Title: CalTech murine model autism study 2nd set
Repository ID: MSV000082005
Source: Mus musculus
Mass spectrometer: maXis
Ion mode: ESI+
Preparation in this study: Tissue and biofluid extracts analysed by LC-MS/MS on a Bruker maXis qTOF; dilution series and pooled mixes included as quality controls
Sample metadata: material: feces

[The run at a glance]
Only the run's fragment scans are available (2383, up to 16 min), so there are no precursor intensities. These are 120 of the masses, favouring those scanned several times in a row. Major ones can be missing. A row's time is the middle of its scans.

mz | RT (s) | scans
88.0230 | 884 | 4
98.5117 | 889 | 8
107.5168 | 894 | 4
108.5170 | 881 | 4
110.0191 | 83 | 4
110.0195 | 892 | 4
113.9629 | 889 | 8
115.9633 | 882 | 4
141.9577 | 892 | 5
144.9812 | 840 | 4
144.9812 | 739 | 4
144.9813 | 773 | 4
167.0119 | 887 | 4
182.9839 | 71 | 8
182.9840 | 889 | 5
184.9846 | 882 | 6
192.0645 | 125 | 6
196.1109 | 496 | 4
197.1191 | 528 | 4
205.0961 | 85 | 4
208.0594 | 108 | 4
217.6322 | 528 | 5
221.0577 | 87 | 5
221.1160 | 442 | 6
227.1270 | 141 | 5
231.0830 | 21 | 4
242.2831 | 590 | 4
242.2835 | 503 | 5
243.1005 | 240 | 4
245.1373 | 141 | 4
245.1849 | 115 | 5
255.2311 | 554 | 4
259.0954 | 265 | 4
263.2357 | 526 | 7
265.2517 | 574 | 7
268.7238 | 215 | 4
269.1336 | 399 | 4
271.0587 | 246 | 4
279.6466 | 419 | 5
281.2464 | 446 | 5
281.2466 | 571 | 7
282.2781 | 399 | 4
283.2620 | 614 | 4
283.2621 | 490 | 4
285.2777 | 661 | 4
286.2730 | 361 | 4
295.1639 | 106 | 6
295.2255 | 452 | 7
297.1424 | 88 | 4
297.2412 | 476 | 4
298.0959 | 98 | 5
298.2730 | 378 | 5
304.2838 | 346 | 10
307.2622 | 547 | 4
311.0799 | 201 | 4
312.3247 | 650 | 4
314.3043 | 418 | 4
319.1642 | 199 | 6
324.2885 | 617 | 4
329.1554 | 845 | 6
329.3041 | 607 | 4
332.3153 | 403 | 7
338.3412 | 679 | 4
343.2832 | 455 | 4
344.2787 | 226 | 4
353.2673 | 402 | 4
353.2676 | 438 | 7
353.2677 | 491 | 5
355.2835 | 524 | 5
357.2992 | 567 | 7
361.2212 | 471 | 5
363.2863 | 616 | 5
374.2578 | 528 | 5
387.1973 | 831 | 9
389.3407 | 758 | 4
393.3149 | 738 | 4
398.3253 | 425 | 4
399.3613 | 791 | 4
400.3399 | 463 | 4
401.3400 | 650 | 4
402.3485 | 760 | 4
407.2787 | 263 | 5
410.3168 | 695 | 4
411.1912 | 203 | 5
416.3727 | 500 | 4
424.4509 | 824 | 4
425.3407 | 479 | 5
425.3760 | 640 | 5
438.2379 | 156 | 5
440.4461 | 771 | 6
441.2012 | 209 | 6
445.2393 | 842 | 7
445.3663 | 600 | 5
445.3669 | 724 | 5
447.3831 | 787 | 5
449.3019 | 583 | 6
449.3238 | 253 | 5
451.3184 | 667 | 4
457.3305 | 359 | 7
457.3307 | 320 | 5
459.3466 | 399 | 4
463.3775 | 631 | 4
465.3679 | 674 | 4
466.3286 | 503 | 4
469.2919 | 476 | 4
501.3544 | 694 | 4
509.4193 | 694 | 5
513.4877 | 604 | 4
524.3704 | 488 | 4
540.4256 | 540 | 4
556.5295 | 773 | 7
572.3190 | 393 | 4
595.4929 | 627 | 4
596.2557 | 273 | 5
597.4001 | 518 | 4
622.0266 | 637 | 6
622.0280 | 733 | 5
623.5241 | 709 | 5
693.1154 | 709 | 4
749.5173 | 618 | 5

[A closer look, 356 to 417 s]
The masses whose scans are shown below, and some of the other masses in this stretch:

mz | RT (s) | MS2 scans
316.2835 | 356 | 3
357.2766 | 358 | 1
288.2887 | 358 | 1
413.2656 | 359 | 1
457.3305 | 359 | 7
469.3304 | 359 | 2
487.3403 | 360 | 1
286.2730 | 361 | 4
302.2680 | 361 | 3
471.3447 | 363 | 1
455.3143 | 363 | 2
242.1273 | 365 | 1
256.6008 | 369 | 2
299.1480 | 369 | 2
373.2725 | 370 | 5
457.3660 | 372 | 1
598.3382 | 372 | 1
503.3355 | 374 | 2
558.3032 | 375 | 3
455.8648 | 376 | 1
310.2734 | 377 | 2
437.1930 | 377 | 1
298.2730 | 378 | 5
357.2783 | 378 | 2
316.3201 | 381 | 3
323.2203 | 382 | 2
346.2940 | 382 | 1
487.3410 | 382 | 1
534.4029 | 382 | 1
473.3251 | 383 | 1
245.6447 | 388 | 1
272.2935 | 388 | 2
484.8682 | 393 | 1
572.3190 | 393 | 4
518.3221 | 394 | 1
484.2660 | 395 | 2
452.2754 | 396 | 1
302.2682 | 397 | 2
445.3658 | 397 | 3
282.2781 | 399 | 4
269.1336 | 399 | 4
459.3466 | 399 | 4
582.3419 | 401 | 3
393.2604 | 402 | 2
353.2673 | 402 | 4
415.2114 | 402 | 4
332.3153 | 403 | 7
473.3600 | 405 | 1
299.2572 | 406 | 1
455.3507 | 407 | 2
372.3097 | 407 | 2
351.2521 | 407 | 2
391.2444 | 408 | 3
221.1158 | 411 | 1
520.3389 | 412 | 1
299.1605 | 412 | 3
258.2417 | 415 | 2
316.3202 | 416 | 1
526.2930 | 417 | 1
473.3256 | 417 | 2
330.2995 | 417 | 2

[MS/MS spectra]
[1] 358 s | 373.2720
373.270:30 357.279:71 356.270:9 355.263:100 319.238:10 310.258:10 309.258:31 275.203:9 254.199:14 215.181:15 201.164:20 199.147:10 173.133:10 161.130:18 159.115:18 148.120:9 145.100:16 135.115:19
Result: The ion is C24H37O3+.

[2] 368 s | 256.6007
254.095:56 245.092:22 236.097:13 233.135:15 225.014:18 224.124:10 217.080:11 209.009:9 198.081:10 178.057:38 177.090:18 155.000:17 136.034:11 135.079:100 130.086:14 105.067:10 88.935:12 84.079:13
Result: No confident match or formula.

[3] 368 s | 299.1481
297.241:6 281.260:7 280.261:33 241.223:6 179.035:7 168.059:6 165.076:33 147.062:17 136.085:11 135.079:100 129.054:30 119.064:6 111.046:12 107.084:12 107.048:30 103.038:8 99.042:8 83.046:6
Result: Ion formula probably C15H23O6+.
Chance of each structure for C15H22O6 [M+H]+: CC(Cc1ccc(O)cc1)OC1CC(O)C(O)C(CO)O1 0.23; CCC(OC1CC(O)C(O)C(CO)O1)c1ccc(O)cc1 0.06; 2-[2-(4-methoxyphenyl)ethoxy]-6-methyloxane-3,4,5-triol, COc1ccc(CCOC2OC(C)C(O)C(O)C2O)cc1 0.05; something else 0.66
Peak assignments: 165.076 = C6H13O5+; 135.079 = C9H11O+; 129.054 = C6H9O3+; 107.084 = C8H11+; 107.048 = C7H7O+; 103.038 = C4H7O3+

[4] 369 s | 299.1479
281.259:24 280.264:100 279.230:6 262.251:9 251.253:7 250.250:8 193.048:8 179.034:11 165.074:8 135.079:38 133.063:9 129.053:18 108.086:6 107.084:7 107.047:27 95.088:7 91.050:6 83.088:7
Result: Ion formula probably C15H23O6+. A better scan would help confirm this. Much of the strong signal is not assigned to this ion.

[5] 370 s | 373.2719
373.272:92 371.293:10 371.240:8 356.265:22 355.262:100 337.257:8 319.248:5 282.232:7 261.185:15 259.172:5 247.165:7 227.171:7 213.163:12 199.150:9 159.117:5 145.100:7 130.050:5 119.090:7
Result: The ion is C24H37O3+. Likely class: Steroids and steroid derivatives.
Peak assignments: 373.272 = C24H37O3+ precursor; 355.262 = C24H35O2+; 261.185 = C17H25O2+; 213.163 = C16H21+; 159.117 = C12H15+; 145.100 = C11H13+

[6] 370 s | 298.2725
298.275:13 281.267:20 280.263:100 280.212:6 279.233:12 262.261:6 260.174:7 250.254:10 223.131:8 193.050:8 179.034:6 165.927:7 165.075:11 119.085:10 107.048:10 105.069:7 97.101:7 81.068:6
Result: The ion is C18H36NO2+.
Peak assignments: 298.275 = C18H36NO2+ precursor; 280.263 = C18H34NO+; 119.085 = C9H11+; 107.048 = C7H7O+; 105.069 = C8H9+; 97.101 = C7H13+; 81.068 = C6H9+

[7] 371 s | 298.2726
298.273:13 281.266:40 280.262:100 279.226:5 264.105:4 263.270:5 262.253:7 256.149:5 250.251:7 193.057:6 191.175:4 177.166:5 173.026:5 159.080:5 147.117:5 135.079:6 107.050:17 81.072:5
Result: Likely formula C18H35NO2 ([M+H]+, ion C18H36NO2+).
Peak assignments: 298.273 = C18H36NO2+ precursor; 280.262 = C18H34NO+; 262.253 = C18H32N+; 250.251 = C17H32N+; 147.117 = C11H15+; 135.079 = C9H11O+

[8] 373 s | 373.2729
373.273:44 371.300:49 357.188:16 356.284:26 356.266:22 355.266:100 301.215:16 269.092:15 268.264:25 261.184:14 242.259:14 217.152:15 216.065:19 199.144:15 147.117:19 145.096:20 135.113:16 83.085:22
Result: Ion formula probably C24H37O3+. Much of the strong signal is not assigned to this ion.

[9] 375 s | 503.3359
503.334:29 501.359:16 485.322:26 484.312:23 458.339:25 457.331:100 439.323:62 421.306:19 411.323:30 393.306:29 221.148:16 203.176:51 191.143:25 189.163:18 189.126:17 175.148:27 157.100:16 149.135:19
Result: [M+H]+ of C30H46O6; probably Medicagenic acid, CC1(C)CCC2(C(=O)O)CCC3(C)C(=CCC4C5(C)CC(O)C(O)C(C)(C(=O)O)C5CCC43C)C2C1 or a near isomer.
Chance of each structure for C30H46O6 [M+H]+: Medicagenic acid, CC1(C)CCC2(C(=O)O)CCC3(C)C(=CCC4C5(C)CC(O)C(O)C(C)(C(=O)O)C5CCC43C)C2C1 0.45; CC1CCC2(C(=O)O)CCC3(C(=O)O)C(=CCC4C5(C)CC(O)C(O)C(C)(C)C5CCC43C)C2C1C 0.05; CC1CCC2(C(=O)O)CCC3(C)C(=CCC4C5(C)CC(O)C(O)C(C)(C(=O)O)C5CCC43C)C2C1C (in silico) 0.03; something else 0.47
Peak assignments: 503.334 = C30H47O6+ precursor; 485.322 = C30H45O5+; 458.339 = C29H46O4+•; 457.331 = C29H45O4+; 421.306 = C29H41O2+; 411.323 = C28H43O2+; 191.143 = C13H19O+; 189.163 = C14H21+; 189.126 = C13H17O+; 175.148 = C13H19+; 157.100 = C12H13+

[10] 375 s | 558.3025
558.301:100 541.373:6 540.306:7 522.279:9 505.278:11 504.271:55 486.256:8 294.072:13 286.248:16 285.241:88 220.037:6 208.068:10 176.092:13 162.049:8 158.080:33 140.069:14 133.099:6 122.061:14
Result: Mass differences fit 2 H2O to 522.279, 3 H2O to 504.271.

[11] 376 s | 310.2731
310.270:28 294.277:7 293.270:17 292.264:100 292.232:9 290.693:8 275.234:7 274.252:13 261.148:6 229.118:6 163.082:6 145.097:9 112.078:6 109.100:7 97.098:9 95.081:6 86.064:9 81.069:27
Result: The ion is C19H36NO2+.
Peak assignments: 310.270 = C19H36NO2+ precursor; 292.264 = C19H34NO+; 275.234 = C19H31O+; 274.252 = C19H32N+; 109.100 = C8H13+; 81.069 = C6H9+

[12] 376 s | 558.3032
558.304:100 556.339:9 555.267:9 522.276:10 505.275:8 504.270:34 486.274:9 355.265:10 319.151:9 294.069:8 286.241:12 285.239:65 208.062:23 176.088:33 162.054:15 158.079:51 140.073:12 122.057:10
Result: Mass differences fit 3 H2O to 504.270.

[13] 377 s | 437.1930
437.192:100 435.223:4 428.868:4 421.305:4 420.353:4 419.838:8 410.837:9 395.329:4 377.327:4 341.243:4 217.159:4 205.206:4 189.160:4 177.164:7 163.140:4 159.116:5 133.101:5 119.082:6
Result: Low-mass fragments fit 159.116 C12H15+, 133.101 C10H13+.

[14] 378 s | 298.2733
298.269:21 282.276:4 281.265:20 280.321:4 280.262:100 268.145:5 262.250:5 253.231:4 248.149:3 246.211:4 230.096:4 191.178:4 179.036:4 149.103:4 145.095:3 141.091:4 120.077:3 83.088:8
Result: Likely formula C18H35NO2 ([M+H]+, ion C18H36NO2+).
Peak assignments: 298.269 = C18H36NO2+ precursor; 280.262 = C18H34NO+; 141.091 = C8H13O2+

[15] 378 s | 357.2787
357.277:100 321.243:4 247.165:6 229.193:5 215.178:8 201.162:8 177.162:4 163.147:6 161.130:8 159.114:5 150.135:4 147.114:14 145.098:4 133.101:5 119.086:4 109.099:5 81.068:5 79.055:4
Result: The ion is C24H37O2+.

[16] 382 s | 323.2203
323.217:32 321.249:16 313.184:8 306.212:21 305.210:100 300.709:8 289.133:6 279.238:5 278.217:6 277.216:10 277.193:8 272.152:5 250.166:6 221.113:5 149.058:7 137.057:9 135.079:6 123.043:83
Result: Likely formula C19H30O4 ([M+H]+, ion C19H31O4+).
Chance of each structure for C19H30O4 [M+H]+: 1-(3,5-dihydroxyphenyl)-12-hydroxytridecan-2-one, CC(O)CCCCCCCCCC(=O)Cc1cc(O)cc(O)c1 0.06; O=C(O)CCCCCCCCCCCCc1ccc(O)c(O)c1 (in silico) 0.05; 7-(4-hexyl-3,5-dihydroxyphenyl)heptanoic acid, CCCCCCc1c(O)cc(CCCCCCC(=O)O)cc1O 0.03; something else 0.86
Peak assignments: 323.217 = C19H31O4+ precursor; 305.210 = C19H29O3+; 277.216 = C18H29O2+; 149.058 = C9H9O2+; 135.079 = C9H11O+; 123.043 = C7H7O2+

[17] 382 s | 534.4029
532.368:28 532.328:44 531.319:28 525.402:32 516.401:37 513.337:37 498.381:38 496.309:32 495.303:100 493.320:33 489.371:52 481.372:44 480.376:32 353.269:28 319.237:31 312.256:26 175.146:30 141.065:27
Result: Mass differences fit 2 H2O to 498.381. Low-mass fragments fit 141.065 C6H9N2O2+.

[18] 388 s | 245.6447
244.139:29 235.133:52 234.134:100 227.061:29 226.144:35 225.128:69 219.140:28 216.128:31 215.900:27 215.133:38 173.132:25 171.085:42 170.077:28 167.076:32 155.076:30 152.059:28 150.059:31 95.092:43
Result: Unknown.

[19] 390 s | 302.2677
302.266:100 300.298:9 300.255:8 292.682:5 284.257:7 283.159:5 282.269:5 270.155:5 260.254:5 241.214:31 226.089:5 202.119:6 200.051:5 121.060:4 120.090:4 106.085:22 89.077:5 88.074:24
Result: Likely formula C17H35NO3 ([M+H]+, ion C17H36NO3+).

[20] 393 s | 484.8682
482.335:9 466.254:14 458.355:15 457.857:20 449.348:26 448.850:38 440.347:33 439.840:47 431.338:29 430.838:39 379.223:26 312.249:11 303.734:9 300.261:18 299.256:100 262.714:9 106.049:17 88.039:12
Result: Mass differences fit HCN to 457.857, 3 H2O to 430.838. Low-mass fragments fit 106.049 C3H8NO3+, 88.039 C3H6NO2+.

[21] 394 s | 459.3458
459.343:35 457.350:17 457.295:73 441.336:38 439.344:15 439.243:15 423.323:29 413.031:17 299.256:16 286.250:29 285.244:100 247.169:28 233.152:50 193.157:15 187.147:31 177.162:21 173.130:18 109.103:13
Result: The ion is C29H47O4+. A better scan would help confirm this.

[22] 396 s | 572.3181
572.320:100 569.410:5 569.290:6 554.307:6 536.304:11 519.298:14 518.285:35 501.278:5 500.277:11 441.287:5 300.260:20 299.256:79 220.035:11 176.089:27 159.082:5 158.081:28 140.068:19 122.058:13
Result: Mass differences fit 3 H2O to 518.285. Low-mass fragments fit 158.081 C7H12NO3+.

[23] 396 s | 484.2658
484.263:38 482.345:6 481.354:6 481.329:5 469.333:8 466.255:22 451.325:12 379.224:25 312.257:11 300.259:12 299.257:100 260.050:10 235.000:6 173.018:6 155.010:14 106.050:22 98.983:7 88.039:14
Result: A weak lead: LPS 15:0, C21H42NO9P, [M+H]+.
Peak assignments: 484.263 = C21H43NO9P+ precursor; 466.255 = C21H41NO8P+; 379.224 = C18H36O6P+; 299.257 = C18H35O3+; 155.010 = C3H8O5P+; 106.050 = C3H8NO3+; 98.983 = H4O4P+; 88.039 = C3H6NO2+

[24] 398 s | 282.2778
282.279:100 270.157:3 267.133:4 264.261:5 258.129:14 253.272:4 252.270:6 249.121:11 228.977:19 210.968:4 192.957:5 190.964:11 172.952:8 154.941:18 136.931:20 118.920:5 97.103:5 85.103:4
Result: Ion formula probably C18H36NO+. A better scan would help confirm this.

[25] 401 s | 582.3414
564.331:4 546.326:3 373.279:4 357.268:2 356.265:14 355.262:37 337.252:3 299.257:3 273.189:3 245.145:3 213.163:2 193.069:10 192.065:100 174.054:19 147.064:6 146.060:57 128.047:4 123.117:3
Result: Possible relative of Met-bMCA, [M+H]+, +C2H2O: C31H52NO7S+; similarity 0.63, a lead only.

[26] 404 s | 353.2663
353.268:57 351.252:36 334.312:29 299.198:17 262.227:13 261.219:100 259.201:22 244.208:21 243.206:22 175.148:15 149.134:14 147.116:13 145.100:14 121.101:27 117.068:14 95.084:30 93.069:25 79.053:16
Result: A weak lead: MG 18:3, C21H36O4, [M+H]+.

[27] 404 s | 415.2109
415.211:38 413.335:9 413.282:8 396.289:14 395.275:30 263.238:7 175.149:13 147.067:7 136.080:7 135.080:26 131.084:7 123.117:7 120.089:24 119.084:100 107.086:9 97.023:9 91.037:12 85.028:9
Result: Ion formula probably C24H31O6+.
Peak assignments: 415.211 = C24H31O6+ precursor; 135.080 = C9H11O+; 131.084 = C10H11+; 123.117 = C9H15+; 119.084 = C9H11+; 107.086 = C8H11+; 85.028 = C4H5O2+

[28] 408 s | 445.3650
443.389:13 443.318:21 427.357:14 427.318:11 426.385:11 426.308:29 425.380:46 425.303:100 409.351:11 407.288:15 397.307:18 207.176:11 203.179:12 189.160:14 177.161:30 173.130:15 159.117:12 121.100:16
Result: Ion formula probably C29H49O3+. Much of the strong signal is not assigned to this ion.

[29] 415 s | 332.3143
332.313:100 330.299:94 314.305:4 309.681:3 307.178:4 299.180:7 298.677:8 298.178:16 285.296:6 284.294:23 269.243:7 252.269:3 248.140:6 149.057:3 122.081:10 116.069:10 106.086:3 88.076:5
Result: Ion formula probably C19H42NO3+.

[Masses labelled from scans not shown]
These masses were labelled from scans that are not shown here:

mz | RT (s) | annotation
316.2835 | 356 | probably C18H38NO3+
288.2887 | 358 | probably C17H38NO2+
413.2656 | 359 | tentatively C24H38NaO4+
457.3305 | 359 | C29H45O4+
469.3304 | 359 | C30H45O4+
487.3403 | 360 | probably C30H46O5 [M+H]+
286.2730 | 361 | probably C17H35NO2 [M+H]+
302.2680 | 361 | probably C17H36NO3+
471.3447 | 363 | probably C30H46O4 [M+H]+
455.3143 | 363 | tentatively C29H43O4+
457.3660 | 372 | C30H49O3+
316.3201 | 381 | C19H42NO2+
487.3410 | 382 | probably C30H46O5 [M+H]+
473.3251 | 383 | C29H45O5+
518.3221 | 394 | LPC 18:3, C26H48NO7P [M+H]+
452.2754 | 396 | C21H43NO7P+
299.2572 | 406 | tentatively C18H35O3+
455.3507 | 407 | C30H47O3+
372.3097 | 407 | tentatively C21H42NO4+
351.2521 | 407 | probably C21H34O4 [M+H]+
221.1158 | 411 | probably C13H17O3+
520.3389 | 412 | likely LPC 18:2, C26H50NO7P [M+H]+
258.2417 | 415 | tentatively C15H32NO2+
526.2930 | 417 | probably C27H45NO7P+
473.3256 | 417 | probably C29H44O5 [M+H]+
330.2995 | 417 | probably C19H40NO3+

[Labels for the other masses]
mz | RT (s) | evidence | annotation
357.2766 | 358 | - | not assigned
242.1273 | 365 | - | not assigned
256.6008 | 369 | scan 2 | not assigned
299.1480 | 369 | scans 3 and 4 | tentatively C15H23O6+
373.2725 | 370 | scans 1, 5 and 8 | probably C24H37O3+
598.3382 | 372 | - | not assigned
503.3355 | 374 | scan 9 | likely Medicagenic acid or an isomer, C30H46O6 [M+H]+
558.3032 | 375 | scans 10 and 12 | not assigned
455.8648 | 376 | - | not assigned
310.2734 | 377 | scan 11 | C19H36NO2+
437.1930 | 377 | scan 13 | not assigned
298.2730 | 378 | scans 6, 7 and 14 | probably C18H35NO2 [M+H]+
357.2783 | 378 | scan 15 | probably C24H37O2+
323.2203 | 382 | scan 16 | probably C19H30O4 [M+H]+
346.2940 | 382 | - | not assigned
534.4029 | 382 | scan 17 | not assigned
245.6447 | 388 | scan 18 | not assigned
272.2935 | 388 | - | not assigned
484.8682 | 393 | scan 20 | not assigned
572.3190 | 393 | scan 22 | not assigned
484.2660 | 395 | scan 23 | tentatively LPS 15:0, C21H42NO9P [M+H]+
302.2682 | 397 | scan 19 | probably C17H35NO3 [M+H]+
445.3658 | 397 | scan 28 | tentatively C29H49O3+ (the spectrum may be mixed)
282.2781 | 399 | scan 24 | tentatively C18H36NO+
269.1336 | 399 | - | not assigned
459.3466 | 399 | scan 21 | probably C29H47O4+
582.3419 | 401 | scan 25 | not assigned
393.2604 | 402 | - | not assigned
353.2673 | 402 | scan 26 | tentatively MG 18:3, C21H36O4 [M+H]+
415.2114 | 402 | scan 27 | tentatively C24H31O6+
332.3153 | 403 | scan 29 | tentatively C19H42NO3+
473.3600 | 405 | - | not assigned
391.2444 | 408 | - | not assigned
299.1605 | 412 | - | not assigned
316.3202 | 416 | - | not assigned